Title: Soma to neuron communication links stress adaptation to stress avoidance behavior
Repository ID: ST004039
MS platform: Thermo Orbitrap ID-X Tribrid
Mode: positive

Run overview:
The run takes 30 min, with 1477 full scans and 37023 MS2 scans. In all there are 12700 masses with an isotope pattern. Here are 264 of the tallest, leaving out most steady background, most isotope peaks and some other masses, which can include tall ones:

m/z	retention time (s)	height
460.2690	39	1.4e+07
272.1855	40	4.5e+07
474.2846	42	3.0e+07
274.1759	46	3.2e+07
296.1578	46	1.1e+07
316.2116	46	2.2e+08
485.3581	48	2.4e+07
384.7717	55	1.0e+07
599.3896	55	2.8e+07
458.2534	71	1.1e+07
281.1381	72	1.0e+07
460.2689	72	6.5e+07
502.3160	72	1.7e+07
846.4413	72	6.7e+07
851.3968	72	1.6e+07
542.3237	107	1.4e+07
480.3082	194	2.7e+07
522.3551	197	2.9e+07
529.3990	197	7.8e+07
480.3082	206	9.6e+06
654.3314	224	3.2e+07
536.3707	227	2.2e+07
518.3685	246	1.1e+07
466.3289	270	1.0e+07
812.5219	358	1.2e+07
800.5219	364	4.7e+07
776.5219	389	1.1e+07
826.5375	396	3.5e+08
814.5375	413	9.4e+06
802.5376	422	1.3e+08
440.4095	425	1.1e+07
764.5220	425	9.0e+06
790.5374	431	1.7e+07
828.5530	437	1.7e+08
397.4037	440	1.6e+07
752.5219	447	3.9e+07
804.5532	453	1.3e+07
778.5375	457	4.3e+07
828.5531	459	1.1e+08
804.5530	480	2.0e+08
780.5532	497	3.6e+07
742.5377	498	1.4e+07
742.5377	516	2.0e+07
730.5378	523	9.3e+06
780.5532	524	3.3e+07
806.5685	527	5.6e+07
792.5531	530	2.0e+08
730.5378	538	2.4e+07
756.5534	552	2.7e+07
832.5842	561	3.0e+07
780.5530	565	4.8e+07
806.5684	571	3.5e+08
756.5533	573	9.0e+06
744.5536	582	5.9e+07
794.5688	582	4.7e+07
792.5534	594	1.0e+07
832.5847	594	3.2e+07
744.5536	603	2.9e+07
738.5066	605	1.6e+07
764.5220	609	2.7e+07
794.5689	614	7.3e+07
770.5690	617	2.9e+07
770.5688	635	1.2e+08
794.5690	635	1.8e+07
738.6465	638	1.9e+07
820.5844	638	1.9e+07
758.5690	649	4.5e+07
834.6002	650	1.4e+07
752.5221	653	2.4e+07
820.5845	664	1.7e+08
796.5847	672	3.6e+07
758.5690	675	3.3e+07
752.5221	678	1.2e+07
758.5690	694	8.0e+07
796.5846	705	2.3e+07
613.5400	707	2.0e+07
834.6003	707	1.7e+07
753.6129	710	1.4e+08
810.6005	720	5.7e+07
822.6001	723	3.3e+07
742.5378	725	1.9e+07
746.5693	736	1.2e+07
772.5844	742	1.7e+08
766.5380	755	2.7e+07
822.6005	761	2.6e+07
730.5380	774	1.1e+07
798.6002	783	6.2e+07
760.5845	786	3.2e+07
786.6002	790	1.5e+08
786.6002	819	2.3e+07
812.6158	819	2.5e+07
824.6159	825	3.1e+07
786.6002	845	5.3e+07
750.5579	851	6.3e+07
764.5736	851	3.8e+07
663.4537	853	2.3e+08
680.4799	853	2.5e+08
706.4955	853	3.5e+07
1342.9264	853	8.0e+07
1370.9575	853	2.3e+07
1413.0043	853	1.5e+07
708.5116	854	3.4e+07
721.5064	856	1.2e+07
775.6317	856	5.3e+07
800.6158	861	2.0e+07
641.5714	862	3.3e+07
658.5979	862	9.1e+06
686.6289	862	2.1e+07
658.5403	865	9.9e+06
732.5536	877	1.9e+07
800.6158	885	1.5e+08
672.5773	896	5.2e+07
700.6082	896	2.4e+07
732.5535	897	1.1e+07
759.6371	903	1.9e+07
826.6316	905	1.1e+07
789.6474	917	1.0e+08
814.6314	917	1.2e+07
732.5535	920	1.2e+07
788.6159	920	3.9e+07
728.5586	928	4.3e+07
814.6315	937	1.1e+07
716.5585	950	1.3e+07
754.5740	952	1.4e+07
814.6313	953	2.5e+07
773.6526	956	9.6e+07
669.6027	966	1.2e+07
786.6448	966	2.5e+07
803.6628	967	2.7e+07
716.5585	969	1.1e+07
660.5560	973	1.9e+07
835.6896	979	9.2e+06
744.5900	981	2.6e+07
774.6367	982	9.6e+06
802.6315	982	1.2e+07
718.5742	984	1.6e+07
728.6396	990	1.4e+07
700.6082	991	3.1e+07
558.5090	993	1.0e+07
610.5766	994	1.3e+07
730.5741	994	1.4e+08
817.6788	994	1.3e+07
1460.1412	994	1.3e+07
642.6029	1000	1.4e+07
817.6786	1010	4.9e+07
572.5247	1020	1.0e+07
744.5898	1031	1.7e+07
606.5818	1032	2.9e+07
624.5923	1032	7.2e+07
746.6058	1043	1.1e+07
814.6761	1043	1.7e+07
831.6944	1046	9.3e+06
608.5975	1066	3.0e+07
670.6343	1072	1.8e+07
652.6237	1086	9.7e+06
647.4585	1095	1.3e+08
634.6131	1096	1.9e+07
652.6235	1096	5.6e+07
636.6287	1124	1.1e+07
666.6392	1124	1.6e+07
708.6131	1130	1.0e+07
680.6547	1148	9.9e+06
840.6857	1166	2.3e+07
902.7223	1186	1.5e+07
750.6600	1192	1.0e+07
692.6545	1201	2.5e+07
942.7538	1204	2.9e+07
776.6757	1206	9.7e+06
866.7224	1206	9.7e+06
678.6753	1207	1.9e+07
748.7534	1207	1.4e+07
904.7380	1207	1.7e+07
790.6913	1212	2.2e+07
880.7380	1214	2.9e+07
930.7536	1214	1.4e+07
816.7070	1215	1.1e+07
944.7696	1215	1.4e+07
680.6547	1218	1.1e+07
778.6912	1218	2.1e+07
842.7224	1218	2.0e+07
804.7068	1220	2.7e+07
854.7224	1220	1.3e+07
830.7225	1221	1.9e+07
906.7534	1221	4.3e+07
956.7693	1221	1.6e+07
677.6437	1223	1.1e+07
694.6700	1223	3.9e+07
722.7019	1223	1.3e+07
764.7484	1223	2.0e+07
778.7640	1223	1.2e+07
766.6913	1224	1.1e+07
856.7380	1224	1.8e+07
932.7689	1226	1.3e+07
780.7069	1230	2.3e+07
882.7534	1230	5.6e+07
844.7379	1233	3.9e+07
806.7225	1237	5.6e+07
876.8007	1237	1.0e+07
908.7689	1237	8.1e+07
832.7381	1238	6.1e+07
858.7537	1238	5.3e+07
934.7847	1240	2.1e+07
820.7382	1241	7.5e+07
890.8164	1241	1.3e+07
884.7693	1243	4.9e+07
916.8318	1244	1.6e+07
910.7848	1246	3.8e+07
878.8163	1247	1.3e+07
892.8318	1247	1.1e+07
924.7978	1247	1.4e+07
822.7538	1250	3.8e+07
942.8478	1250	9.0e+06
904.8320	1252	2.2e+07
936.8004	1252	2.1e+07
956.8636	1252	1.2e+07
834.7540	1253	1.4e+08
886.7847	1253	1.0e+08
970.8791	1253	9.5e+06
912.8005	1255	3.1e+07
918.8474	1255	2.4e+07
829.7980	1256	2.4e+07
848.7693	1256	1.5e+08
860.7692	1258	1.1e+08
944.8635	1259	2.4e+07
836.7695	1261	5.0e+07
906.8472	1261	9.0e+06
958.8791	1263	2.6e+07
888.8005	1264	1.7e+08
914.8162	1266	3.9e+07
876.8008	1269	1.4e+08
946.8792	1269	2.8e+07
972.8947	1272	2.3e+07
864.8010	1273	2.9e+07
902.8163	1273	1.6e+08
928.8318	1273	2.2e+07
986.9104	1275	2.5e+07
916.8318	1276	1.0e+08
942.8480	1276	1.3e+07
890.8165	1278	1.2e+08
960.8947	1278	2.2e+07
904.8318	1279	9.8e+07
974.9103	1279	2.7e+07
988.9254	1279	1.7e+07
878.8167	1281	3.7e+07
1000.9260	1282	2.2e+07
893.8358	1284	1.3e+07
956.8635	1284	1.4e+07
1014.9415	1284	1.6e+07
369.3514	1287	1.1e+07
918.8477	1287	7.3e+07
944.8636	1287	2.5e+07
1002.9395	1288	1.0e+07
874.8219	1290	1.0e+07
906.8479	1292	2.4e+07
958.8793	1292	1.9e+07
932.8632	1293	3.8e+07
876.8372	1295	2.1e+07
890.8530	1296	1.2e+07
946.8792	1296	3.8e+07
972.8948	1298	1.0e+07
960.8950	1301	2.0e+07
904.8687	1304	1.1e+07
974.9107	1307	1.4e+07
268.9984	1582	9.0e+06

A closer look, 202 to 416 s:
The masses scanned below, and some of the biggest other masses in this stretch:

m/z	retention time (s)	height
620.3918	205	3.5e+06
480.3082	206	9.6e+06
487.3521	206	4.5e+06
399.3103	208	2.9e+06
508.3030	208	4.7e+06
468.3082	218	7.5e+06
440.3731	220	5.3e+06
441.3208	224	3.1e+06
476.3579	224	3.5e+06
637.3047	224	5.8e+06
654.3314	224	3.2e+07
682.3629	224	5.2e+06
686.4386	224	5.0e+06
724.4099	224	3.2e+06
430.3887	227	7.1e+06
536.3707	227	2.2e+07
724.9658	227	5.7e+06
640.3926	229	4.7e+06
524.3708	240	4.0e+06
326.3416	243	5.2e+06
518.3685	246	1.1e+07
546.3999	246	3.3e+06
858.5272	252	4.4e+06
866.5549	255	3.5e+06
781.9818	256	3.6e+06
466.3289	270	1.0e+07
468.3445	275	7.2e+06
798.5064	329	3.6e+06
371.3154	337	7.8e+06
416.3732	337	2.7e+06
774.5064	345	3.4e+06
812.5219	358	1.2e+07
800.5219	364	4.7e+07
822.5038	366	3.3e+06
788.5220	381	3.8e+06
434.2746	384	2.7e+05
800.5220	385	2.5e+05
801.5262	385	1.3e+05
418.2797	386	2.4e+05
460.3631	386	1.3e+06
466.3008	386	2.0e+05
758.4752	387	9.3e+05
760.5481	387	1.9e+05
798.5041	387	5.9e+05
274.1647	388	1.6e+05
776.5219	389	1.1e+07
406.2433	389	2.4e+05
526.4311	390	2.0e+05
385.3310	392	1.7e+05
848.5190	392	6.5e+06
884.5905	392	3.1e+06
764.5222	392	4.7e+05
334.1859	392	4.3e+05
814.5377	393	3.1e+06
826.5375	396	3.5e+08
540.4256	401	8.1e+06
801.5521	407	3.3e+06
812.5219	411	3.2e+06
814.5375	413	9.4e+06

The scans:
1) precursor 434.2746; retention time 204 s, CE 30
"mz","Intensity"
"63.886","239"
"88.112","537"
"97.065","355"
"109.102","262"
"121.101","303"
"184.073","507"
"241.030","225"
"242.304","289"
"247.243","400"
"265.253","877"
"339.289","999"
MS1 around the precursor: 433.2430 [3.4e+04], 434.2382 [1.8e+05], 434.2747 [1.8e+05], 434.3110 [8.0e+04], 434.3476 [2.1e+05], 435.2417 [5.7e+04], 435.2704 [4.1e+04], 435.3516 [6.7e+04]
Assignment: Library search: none. No formula scored well. Low-mass fragments fit 121.101 C9H13+, 97.065 C6H9O+, 88.112 C5H14N+. The spectrum may be mixed.

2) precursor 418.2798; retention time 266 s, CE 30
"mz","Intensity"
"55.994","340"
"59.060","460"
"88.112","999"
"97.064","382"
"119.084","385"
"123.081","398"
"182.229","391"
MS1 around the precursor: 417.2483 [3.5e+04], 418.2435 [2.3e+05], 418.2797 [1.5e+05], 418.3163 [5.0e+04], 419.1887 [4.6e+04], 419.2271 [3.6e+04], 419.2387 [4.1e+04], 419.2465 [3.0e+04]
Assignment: Ion formula C21H40NO7+; adduct and structure open. A better scan would help confirm this. The spectrum may be mixed.
Peaks:
m/z 88.112 C5H14N+
m/z 97.064 C6H9O+
m/z 123.081 C8H11O+

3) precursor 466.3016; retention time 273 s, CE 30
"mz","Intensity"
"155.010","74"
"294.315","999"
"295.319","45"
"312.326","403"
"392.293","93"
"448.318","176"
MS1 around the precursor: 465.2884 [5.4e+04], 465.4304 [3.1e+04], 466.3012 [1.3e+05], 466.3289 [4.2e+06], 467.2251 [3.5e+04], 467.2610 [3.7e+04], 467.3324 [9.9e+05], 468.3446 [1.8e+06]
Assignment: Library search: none. Ranked ion formulas (unconfirmed): C22H44NO9+ 0.35. The spectrum may be mixed.

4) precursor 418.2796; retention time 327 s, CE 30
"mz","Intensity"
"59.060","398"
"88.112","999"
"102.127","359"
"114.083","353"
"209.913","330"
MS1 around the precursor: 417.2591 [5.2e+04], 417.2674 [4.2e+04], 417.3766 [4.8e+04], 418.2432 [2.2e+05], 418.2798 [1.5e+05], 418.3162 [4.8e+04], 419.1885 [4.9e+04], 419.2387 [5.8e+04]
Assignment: Best ion formula, uncertain: C21H40NO7+. A better scan would help confirm this. The spectrum may be mixed.
Peaks:
m/z 88.112 C5H14N+
m/z 102.127 C6H16N+

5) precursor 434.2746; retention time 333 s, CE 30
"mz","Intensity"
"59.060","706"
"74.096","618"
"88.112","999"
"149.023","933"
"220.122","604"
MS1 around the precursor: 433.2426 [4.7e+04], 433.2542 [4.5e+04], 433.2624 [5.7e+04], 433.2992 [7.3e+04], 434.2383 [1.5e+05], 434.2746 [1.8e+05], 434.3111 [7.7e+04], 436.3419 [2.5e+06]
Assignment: Best ion formula, uncertain: C21H40NO8+. A better scan would help confirm this. The spectrum may be mixed.
Peaks:
m/z 74.096 C4H12N+
m/z 88.112 C5H14N+
m/z 149.023 C8H5O3+

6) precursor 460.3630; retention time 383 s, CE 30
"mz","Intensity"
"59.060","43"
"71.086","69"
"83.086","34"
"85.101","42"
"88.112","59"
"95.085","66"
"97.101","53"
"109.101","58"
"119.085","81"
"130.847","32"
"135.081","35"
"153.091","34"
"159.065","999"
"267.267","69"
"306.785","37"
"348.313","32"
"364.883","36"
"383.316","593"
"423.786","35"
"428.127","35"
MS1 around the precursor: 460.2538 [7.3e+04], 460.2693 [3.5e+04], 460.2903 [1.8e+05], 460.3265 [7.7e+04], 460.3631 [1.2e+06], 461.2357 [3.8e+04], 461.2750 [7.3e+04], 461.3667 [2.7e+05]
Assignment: Best ion formula, uncertain: C25H50NO6+.
Peaks:
m/z 71.086 C5H11+
m/z 85.101 C6H13+
m/z 95.085 C7H11+
m/z 97.101 C7H13+
m/z 109.101 C8H13+
m/z 119.085 C9H11+
m/z 159.065 C7H11O4+
m/z 383.316 C23H43O4+ loss of C2H7NO2

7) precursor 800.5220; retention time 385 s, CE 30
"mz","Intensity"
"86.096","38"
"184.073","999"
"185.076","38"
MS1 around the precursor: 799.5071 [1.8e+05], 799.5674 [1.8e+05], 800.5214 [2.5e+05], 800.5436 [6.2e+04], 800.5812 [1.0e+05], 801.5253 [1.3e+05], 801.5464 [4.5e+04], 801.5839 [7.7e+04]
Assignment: C46H75NO8P+; most likely C46H74NO8P as [M+H]+. No structure assigned. Likely class: Glycerophospholipids.
Peaks:
m/z 184.073 C5H15NO4P+

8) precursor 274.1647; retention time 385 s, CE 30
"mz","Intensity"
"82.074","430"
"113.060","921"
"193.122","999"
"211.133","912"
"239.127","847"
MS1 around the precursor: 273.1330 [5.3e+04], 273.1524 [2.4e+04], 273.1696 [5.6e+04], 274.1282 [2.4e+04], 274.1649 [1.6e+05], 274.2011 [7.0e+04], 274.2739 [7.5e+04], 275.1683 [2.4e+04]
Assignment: Ion formula C13H24NO5+; adduct and structure open.
Peaks:
m/z 113.060 C6H9O2+
m/z 193.122 C12H17O2+
m/z 211.133 C12H19O3+ loss of CH5NO2
m/z 239.127 C13H19O4+ loss of H2O + NH3

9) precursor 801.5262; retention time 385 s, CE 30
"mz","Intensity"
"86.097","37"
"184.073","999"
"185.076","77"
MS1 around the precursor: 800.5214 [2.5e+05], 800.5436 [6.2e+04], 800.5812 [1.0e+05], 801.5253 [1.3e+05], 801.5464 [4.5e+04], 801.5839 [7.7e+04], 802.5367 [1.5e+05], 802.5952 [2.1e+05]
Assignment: Likely the lipid PC 38:9 (C46H74NO8P, [M+H]+). The selected precursor is its M+1 isotope peak.

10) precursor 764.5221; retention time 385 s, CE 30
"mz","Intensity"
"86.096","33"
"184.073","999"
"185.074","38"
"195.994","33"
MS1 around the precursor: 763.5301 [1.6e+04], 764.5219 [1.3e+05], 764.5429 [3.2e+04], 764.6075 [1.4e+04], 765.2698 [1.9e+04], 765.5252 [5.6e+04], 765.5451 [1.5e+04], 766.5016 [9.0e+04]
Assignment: Ion formula C43H75NO8P+; adduct and structure open. Likely class: Glycerophospholipids.
Peaks:
m/z 184.073 C5H15NO4P+

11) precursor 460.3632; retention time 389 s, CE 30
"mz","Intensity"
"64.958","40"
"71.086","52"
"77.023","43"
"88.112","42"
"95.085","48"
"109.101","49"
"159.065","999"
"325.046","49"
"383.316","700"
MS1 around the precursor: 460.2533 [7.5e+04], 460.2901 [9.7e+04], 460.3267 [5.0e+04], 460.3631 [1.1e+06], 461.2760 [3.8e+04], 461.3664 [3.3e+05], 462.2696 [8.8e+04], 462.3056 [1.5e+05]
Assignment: Best ion formula, uncertain: C25H50NO6+.
Peaks:
m/z 71.086 C5H11+
m/z 77.023 C2H5O3+
m/z 95.085 C7H11+
m/z 109.101 C8H13+
m/z 159.065 C7H11O4+

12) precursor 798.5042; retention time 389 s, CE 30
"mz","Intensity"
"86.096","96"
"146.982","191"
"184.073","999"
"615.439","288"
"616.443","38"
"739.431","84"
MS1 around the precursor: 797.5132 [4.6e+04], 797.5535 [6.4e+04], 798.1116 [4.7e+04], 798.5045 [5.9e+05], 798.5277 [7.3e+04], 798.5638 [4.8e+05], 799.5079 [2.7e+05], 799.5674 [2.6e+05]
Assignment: Best ion formula, uncertain: C41H78KNO9P+. The spectrum may be mixed.
Peaks:
m/z 86.096 C5H12N+
m/z 739.431 C38H69KO9P+ loss of C3H9N

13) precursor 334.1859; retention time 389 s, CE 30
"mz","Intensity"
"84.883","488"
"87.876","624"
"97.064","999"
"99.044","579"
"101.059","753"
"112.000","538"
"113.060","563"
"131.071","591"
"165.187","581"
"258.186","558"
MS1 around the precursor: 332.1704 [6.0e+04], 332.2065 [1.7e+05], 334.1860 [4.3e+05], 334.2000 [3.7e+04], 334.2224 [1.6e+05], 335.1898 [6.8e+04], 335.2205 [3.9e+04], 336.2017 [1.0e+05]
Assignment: Best ion formula, uncertain: C15H28NO7+. A better scan would help confirm this.
Peaks:
m/z 97.064 C6H9O+
m/z 99.044 C5H7O2+
m/z 101.059 C5H9O2+
m/z 113.060 C6H9O2+
m/z 131.071 C6H11O3+

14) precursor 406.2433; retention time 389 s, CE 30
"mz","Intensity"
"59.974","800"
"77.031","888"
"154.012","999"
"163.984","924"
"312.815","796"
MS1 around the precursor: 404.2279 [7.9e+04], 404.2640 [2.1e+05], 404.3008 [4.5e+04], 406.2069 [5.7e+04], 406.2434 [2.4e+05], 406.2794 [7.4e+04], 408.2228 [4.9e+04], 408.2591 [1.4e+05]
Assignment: Best ion formula, uncertain: C19H36NO8+. A better scan would help confirm this. Some main peaks are unassigned, so the spectrum may be mixed.

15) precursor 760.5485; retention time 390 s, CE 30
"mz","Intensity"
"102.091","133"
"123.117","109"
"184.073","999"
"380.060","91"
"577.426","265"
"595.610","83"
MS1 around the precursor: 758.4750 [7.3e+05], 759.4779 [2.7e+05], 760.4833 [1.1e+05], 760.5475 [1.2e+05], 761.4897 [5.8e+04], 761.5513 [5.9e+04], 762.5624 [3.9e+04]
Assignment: C41H79NO9P+; most likely C41H78NO9P as [M+H]+. No structure assigned. Likely class: Glycerophospholipids.
Peaks:
m/z 102.091 C5H12NO+
m/z 123.117 C9H15+
m/z 184.073 C5H15NO4P+

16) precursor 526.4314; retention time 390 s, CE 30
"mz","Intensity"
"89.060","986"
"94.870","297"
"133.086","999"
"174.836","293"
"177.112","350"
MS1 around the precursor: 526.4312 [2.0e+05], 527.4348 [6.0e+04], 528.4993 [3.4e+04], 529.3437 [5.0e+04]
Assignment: C27H60NO8+; most likely C27H56O8 as [M+NH4]+. No structure assigned. A better scan would help confirm this.
Candidates for C27H56O8 [M+NH4]+, with the chance of each:
CCCCCCCCCCCCCOCCOCCOCCOCCOCCOCCOCCO: 0.21
CCCCCCCCCCCC(C)OCCOCCOCCOCCOCCOCCOCCO (in silico): 0.05
none of these: 0.74

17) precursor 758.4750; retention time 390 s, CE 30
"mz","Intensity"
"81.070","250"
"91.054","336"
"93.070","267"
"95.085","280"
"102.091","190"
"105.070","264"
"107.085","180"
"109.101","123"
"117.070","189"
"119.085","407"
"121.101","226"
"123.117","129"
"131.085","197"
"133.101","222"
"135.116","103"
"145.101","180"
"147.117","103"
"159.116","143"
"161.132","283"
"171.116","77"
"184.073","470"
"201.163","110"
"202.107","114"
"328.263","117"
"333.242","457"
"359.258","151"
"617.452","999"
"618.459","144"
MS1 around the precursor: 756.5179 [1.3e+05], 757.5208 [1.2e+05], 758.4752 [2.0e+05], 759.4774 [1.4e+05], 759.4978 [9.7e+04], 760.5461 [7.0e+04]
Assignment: Ion formula C43H69NO8P+; adduct and structure open. Likely class: Glycerophospholipids.
Peaks:
m/z 81.070 C6H9+
m/z 91.054 C7H7+
m/z 93.070 C7H9+
m/z 95.085 C7H11+
m/z 102.091 C5H12NO+
m/z 105.070 C8H9+
m/z 107.085 C8H11+
m/z 109.101 C8H13+
m/z 117.070 C9H9+
m/z 119.085 C9H11+
m/z 121.101 C9H13+
m/z 123.117 C9H15+
m/z 131.085 C10H11+
m/z 133.101 C10H13+
m/z 135.116 C10H15+
m/z 145.101 C11H13+
m/z 147.117 C11H15+
m/z 159.116 C12H15+
m/z 161.132 C12H17+
m/z 171.116 C13H15+
m/z 184.073 C5H15NO4P+
m/z 201.163 C15H21+
m/z 202.107 C9H16NO4+
m/z 328.263 C22H34NO+
m/z 333.242 C21H33O3+
m/z 359.258 C23H35O3+

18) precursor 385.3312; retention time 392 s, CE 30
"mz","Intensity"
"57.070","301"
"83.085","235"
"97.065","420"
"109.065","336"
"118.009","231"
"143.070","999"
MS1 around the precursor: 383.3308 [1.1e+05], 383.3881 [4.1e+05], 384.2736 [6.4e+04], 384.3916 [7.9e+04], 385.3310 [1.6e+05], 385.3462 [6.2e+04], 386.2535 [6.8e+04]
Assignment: Best ion formula, uncertain: C23H45O4+.
Peaks:
m/z 57.070 C4H9+
m/z 83.085 C6H11+
m/z 97.065 C6H9O+
m/z 109.065 C7H9O+
m/z 143.070 C7H11O3+
Candidates for C23H44O4 [M+H]+, with the chance of each:
bis(2-ethylhexyl) heptanedioate, CCCCC(CC)COC(=O)CCCCCC(=O)OCC(CC)CCCC: 0.16
none of these: 0.84

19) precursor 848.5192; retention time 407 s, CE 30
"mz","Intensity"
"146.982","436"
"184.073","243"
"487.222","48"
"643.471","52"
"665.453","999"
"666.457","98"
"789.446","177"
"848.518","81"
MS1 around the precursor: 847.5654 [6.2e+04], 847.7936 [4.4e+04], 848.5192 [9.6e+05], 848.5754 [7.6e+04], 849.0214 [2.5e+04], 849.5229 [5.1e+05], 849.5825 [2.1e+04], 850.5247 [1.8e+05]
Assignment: Likely the lipid PC 40:10 (C48H76NO8P, [M+Na]+).
Peaks:
m/z 146.982 C2H5NaO4P+
m/z 487.222 C25H37NaO6P+
m/z 643.471 C43H63O4+
m/z 789.446 C45H67NaO8P+ loss of C3H9N
m/z 848.518 C48H76NNaO8P+ (precursor)

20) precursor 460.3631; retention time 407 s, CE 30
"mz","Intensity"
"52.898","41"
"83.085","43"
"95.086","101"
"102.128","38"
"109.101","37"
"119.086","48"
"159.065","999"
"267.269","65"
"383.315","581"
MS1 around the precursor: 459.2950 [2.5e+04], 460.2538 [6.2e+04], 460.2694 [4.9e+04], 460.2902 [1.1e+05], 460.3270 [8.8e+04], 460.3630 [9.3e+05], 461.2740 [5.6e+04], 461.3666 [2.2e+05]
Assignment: Ion formula C25H50NO6+; adduct and structure open. Likely class: Glycerolipids.
Peaks:
m/z 83.085 C6H11+
m/z 95.086 C7H11+
m/z 119.086 C9H11+
m/z 159.065 C7H11O4+
m/z 383.315 C23H43O4+ loss of C2H7NO2

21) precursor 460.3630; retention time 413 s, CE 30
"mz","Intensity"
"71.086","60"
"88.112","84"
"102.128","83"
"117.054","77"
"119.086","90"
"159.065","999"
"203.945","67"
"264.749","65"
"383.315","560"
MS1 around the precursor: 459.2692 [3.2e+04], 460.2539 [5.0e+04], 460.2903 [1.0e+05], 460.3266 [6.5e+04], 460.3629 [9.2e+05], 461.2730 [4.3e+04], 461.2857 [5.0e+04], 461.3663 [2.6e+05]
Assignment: Ion formula C25H50NO6+; adduct and structure open. Likely class: Glycerolipids.
Peaks:
m/z 71.086 C5H11+
m/z 117.054 C5H9O3+
m/z 119.086 C9H11+
m/z 159.065 C7H11O4+
m/z 383.315 C23H43O4+ loss of C2H7NO2

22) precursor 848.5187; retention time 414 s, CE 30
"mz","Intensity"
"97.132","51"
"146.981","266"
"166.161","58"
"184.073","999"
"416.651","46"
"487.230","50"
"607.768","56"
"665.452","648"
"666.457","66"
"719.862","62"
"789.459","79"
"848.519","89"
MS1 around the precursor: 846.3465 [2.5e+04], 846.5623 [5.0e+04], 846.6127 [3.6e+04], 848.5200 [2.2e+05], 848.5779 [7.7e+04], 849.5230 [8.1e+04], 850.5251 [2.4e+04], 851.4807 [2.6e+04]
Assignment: Ion formula C48H76NNaO8P+; adduct and structure open. Likely class: Glycerophospholipids.
Peaks:
m/z 146.981 C2H5NaO4P+
m/z 848.519 C48H76NNaO8P+ (precursor)

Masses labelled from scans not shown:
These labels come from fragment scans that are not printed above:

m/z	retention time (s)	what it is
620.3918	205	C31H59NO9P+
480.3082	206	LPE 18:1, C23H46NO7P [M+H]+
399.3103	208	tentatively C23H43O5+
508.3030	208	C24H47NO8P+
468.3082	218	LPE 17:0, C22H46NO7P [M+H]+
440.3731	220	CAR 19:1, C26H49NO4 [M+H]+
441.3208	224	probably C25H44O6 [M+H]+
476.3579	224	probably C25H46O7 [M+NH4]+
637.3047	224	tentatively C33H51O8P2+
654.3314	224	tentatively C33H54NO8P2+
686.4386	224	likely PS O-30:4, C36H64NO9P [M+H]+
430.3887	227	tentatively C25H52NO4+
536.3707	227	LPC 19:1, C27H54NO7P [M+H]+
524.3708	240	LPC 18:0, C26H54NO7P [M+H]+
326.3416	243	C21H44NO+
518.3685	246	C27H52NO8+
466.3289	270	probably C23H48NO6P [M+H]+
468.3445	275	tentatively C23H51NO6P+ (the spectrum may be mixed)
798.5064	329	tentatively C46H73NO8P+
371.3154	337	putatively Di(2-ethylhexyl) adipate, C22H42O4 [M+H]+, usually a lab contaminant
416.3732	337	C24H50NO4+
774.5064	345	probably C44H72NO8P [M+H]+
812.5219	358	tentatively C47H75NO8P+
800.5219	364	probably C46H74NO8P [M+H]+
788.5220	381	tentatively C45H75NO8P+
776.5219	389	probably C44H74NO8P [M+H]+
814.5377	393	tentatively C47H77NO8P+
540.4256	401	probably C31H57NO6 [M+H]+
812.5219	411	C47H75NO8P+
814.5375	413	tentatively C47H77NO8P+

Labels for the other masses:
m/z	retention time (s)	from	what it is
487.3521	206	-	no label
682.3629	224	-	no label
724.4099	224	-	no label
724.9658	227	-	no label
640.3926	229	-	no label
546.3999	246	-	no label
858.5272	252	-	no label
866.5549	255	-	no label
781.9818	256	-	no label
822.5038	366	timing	probably [M+Na]+ of the molecule that gives 800.5219 (C46H74NO8P)
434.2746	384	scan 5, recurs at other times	tentatively C21H40NO8+ (the spectrum may be mixed) (perhaps background, or a peak's tail)
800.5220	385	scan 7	probably C46H74NO8P [M+H]+
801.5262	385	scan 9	perhaps an isotope peak of C46H75NO8P+
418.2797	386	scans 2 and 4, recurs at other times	probably C21H40NO7+ (the spectrum may be mixed) (perhaps background, or a peak's tail)
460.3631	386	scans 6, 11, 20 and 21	tentatively C25H50NO6+
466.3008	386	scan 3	no label
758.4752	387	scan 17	C43H69NO8P+
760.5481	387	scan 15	probably C41H78NO9P [M+H]+
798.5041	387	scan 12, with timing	probably [M+K]+ of the molecule that gives 760.5481 (C41H78NO9P)
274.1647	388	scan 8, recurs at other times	C13H24NO5+ (perhaps background, or a peak's tail)
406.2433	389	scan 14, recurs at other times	tentatively C19H36NO8+ (the spectrum may be mixed) (perhaps background, or a peak's tail)
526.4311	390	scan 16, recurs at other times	probably C27H56O8 [M+NH4]+ (perhaps background, or a peak's tail)
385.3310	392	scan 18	tentatively C23H45O4+
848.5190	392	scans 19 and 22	likely PC 40:10, C48H76NO8P [M+Na]+
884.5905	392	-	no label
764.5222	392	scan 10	C43H75NO8P+
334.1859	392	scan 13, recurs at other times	tentatively C15H28NO7+ (perhaps background, or a peak's tail)
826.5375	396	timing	probably [M+H]+ of the molecule that gives 848.5190 (likely PC 40:10)
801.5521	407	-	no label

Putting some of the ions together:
- At 364 s, 2 masses probably come from one molecule, C46H74NO8P: 800.5219 [M+H]+ and 822.5038 [M+Na]+.
- At 387 s, 2 masses probably come from one molecule, C41H78NO9P: 760.5481 [M+H]+ and 798.5041 [M+K]+.
- At 392 s, 2 masses probably come from one molecule, likely PC 40:10 (C48H76NO8P): 848.5190 [M+Na]+ and 826.5375 [M+H]+.